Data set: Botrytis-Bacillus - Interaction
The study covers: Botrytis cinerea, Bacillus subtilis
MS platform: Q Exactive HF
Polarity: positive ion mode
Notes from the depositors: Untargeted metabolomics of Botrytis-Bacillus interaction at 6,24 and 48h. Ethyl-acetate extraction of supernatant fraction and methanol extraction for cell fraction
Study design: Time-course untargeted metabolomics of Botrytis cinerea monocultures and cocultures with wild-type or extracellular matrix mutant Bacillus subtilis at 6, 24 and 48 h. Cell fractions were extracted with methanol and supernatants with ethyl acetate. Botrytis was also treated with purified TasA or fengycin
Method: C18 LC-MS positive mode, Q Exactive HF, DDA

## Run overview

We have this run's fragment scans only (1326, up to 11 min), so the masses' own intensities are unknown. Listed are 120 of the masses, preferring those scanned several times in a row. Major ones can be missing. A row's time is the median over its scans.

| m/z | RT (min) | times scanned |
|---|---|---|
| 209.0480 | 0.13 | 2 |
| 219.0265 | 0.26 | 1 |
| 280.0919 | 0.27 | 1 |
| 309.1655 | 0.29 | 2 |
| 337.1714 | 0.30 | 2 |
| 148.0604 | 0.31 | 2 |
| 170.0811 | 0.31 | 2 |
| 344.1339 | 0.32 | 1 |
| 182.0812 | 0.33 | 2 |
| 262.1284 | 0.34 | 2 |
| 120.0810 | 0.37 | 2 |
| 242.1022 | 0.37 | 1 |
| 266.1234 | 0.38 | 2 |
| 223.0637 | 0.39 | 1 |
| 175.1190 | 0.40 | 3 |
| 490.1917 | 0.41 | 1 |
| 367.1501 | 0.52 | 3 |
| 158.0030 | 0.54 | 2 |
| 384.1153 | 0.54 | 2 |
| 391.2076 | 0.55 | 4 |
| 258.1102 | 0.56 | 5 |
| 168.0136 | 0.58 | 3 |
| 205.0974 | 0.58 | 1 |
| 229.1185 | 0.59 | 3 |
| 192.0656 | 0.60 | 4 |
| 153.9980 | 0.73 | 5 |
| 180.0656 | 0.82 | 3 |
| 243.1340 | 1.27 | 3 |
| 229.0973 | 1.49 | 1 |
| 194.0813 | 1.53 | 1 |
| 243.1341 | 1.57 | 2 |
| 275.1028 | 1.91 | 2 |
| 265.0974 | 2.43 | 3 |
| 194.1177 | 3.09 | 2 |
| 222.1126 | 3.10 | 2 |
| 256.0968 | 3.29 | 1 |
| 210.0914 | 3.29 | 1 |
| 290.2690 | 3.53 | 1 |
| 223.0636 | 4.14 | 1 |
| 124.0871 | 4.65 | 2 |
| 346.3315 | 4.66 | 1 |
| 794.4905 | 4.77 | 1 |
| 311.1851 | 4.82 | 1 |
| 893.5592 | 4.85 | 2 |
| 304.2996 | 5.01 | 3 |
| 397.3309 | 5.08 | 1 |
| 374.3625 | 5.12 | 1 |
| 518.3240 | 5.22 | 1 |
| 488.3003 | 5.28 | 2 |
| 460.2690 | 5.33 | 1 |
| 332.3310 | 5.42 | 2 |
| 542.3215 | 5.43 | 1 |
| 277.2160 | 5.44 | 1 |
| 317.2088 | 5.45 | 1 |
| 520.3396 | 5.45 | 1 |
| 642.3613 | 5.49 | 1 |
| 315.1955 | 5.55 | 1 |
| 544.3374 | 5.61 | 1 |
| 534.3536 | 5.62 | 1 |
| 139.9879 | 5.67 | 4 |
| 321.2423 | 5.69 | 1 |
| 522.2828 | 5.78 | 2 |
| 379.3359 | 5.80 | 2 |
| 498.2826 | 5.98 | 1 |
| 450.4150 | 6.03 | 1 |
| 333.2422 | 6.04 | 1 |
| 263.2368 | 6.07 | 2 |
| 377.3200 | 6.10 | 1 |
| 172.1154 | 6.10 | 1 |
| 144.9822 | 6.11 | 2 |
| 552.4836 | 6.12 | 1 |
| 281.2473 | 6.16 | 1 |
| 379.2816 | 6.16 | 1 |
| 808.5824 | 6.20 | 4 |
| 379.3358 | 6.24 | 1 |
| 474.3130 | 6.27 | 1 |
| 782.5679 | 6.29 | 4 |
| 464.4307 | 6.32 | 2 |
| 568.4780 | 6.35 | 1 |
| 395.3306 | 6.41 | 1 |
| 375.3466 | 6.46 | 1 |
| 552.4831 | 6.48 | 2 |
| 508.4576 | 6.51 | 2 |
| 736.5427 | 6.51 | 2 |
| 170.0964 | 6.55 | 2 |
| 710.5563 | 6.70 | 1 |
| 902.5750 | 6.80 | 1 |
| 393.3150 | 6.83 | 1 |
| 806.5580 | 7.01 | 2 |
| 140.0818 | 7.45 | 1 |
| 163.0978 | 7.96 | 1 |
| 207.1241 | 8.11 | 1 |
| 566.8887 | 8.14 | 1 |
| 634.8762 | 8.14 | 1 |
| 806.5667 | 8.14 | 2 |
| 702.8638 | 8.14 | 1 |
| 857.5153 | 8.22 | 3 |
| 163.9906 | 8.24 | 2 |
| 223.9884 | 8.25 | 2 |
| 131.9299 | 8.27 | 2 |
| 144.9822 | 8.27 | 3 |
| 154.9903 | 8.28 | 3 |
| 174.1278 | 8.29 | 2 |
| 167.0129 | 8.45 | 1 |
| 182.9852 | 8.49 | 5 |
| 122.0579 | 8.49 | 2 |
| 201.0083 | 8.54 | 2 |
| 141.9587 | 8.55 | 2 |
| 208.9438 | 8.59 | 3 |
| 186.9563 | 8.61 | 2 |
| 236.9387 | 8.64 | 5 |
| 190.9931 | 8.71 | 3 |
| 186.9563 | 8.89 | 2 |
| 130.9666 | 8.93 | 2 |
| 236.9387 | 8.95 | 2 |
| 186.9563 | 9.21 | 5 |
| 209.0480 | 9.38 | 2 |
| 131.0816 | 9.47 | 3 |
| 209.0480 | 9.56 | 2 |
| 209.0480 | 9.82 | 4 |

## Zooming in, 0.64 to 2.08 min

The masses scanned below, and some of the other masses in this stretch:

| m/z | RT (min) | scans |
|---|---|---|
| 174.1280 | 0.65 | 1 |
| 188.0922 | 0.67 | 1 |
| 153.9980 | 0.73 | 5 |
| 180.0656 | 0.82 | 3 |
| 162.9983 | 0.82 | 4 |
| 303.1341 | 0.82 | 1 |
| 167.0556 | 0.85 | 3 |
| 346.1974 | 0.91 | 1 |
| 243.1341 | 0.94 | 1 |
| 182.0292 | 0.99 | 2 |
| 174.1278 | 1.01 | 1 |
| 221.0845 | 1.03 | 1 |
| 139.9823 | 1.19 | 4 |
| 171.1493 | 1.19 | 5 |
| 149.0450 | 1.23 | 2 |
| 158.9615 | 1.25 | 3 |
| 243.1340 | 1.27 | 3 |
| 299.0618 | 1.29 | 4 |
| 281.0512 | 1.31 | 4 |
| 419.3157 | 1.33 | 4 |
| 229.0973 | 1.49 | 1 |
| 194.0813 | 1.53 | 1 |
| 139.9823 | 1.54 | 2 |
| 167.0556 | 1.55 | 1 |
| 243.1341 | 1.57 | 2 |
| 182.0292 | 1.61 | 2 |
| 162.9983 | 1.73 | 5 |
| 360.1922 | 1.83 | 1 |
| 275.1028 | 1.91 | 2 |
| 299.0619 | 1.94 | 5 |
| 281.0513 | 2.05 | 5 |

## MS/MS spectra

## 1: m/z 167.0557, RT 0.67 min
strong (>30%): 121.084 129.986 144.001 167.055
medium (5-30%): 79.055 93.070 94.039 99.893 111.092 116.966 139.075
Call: Formula: undetermined. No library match.

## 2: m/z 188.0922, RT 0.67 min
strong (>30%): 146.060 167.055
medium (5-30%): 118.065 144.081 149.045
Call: Reads as siloxane background ion.

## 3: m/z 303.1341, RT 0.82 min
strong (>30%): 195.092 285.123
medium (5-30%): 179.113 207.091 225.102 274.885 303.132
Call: [M+H]+ of C16H18N2O4; best candidate, uncertain: Aspergillspin B, OCC(O)C(O)CC(O)c1nccc2c1[nH]c1ccccc12.
Structure candidates for C16H18N2O4 [M+H]+, most likely first: 0.54 Aspergillspin B, OCC(O)C(O)CC(O)c1nccc2c1[nH]c1ccccc12; 0.46 other
Assigned peaks: 195.092 C13H11N2+ loss of C3H8O4; 225.102 C14H13N2O+ loss of C2H6O3; 285.123 C16H17N2O3+ loss of H2O; 303.132 C16H19N2O4+ (precursor)

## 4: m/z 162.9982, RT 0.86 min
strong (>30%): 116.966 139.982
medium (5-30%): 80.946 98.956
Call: Reads as inorganic or metal-containing ion.

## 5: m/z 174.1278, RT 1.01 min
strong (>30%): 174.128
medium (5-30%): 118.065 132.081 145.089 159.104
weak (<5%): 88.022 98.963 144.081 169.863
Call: [M+H]+ of C12H15N, probably 2,2,4-Trimethyl-1,2-dihydroquinoline, CC1=CC(C)(C)Nc2ccccc21. Class: Quinolines and derivatives.
Structure candidates for C12H15N [M+H]+, most likely first: 0.84 2,2,4-Trimethyl-1,2-dihydroquinoline, CC1=CC(C)(C)Nc2ccccc21; 0.16 other
Assigned peaks: 118.065 C8H8N+ loss of C4H8; 132.081 C9H10N+ loss of C3H6; 144.081 C10H10N+ loss of C2H6; 145.089 C10H11N+•; 159.104 C11H13N+•; 174.128 C12H16N+ (precursor)

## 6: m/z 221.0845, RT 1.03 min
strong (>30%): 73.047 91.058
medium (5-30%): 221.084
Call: Reads as metal adduct ion.

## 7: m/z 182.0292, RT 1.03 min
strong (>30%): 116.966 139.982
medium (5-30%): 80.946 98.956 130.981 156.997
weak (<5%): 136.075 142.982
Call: Reads as inorganic or metal-containing ion.

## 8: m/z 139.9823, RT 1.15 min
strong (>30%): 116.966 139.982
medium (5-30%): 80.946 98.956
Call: Reads as inorganic or metal-containing ion.

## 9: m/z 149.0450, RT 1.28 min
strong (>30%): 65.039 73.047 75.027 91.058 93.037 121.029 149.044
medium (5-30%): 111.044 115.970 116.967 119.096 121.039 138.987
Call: Small ions: 111.044 C6H7O2+. Formula: undetermined. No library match.

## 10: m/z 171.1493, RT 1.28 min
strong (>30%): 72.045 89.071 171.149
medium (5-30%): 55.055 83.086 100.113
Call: C9H19N2O+; most likely C9H18N2O as [M+H]+. No structure assigned.
Structure candidates for C9H18N2O [M+H]+, most likely first: 0.28 3-Cyclohexyl-1,1-dimethylurea, CN(C)C(=O)NC1CCCCC1; 0.72 other
Assigned peaks: 55.055 C4H7+ loss of C5H12N2O; 72.045 C3H6NO+ loss of C6H13N; 83.086 C6H11+ loss of C3H8N2O; 89.071 C3H9N2O+ loss of C6H10; 100.113 C6H14N+ loss of C3H5NO; 171.149 C9H19N2O+ (precursor)

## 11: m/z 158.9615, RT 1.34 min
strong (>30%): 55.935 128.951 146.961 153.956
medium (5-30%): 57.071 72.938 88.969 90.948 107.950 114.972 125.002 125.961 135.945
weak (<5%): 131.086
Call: Reads as salt cluster ion.

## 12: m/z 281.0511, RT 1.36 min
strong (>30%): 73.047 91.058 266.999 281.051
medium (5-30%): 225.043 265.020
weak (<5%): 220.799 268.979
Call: Reads as siloxane background ion.

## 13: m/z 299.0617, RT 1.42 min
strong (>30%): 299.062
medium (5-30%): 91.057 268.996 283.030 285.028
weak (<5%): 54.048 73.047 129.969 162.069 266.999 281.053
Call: Reads as metal adduct ion.

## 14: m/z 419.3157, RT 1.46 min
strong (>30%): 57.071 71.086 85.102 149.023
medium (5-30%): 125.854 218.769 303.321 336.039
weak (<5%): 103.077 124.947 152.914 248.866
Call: C26H43O4+; most likely C26H42O4 as [M+H]+. No structure assigned. Class: Benzene and substituted derivatives.
Assigned peaks: 57.071 C4H9+; 71.086 C5H11+; 85.102 C6H13+; 149.023 C8H5O3+

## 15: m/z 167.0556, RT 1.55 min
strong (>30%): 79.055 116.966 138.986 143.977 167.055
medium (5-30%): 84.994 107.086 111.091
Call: Reads as inorganic or metal-containing ion. This scan alone may not settle the call.

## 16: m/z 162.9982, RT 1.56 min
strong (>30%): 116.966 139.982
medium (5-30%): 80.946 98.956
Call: Reads as inorganic or metal-containing ion.

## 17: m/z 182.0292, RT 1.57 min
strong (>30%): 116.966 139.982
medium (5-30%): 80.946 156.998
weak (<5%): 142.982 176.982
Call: Reads as inorganic or metal-containing ion.

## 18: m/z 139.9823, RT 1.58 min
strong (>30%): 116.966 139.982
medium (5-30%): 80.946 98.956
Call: Reads as inorganic or metal-containing ion.

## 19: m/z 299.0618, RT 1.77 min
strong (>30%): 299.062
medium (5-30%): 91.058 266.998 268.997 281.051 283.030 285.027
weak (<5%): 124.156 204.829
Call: Reads as metal adduct ion.

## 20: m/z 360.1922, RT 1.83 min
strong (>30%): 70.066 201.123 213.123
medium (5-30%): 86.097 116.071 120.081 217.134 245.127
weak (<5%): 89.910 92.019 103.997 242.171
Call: [M+H]+ of C19H25N3O4; probably Phe-Pro-Pro, NC(Cc1ccccc1)C(=O)N1CCCC1C(=O)N1CCCC1C(=O)O or a near isomer. Class: Polypeptides.
Assigned peaks: 70.066 C4H8N+; 86.097 C5H12N+; 116.071 C5H10NO2+; 120.081 C8H10N+; 213.123 C10H17N2O3+ loss of C9H9NO; 217.134 C13H17N2O+ loss of C6H9NO3

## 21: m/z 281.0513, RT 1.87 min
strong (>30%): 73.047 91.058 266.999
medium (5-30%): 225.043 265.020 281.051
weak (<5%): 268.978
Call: Reads as siloxane background ion.

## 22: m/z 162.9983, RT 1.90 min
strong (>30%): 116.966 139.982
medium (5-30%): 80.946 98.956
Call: Reads as inorganic or metal-containing ion.

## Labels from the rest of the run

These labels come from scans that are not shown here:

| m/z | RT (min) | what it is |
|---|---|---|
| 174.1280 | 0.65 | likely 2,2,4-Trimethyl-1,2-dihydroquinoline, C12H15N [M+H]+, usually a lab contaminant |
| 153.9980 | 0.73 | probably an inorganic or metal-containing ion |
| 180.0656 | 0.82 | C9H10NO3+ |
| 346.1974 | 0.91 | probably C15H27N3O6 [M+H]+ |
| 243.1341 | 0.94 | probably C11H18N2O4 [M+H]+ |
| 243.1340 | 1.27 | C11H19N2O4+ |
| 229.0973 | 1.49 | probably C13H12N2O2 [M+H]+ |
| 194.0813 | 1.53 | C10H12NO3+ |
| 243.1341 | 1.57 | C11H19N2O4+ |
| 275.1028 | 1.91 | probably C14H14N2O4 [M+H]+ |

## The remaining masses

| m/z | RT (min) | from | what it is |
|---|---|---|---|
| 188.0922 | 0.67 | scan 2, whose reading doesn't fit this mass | no label |
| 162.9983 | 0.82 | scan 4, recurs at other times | probably an inorganic or metal-containing ion (perhaps background, or a peak's tail) |
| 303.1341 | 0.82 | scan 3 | tentatively Aspergillspin B, C16H18N2O4 [M+H]+ |
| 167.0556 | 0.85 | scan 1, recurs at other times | no label (perhaps background, or a peak's tail) |
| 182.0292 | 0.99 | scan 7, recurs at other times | probably an inorganic or metal-containing ion (perhaps background, or a peak's tail) |
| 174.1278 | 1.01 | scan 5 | likely 2,2,4-Trimethyl-1,2-dihydroquinoline, C12H15N [M+H]+, usually a lab contaminant |
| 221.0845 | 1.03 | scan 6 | probably a metal adduct ion |
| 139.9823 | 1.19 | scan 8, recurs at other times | probably an inorganic or metal-containing ion (perhaps background, or a peak's tail) |
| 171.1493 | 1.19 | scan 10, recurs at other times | probably C9H18N2O [M+H]+ (perhaps background, or a peak's tail) |
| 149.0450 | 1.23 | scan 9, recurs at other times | no label (perhaps background, or a peak's tail) |
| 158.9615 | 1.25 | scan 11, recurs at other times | probably a salt cluster ion (perhaps background, or a peak's tail) |
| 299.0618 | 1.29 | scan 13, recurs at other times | probably a metal adduct ion (perhaps background, or a peak's tail) |
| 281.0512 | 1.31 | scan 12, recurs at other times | probably a siloxane background ion (perhaps background, or a peak's tail) |
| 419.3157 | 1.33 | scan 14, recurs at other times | probably C26H42O4 [M+H]+ (perhaps background, or a peak's tail) |
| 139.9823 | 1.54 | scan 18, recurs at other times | probably an inorganic or metal-containing ion (perhaps background, or a peak's tail) |
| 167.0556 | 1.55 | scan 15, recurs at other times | probably an inorganic or metal-containing ion (perhaps background, or a peak's tail) |
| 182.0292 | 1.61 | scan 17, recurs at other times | probably an inorganic or metal-containing ion (perhaps background, or a peak's tail) |
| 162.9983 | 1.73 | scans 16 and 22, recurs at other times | probably an inorganic or metal-containing ion (perhaps background, or a peak's tail) |
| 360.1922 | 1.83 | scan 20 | likely Phe-Pro-Pro or an isomer, C19H25N3O4 [M+H]+ |
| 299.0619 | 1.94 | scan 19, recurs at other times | probably a metal adduct ion (perhaps background, or a peak's tail) |
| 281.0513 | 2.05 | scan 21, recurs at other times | probably a siloxane background ion (perhaps background, or a peak's tail) |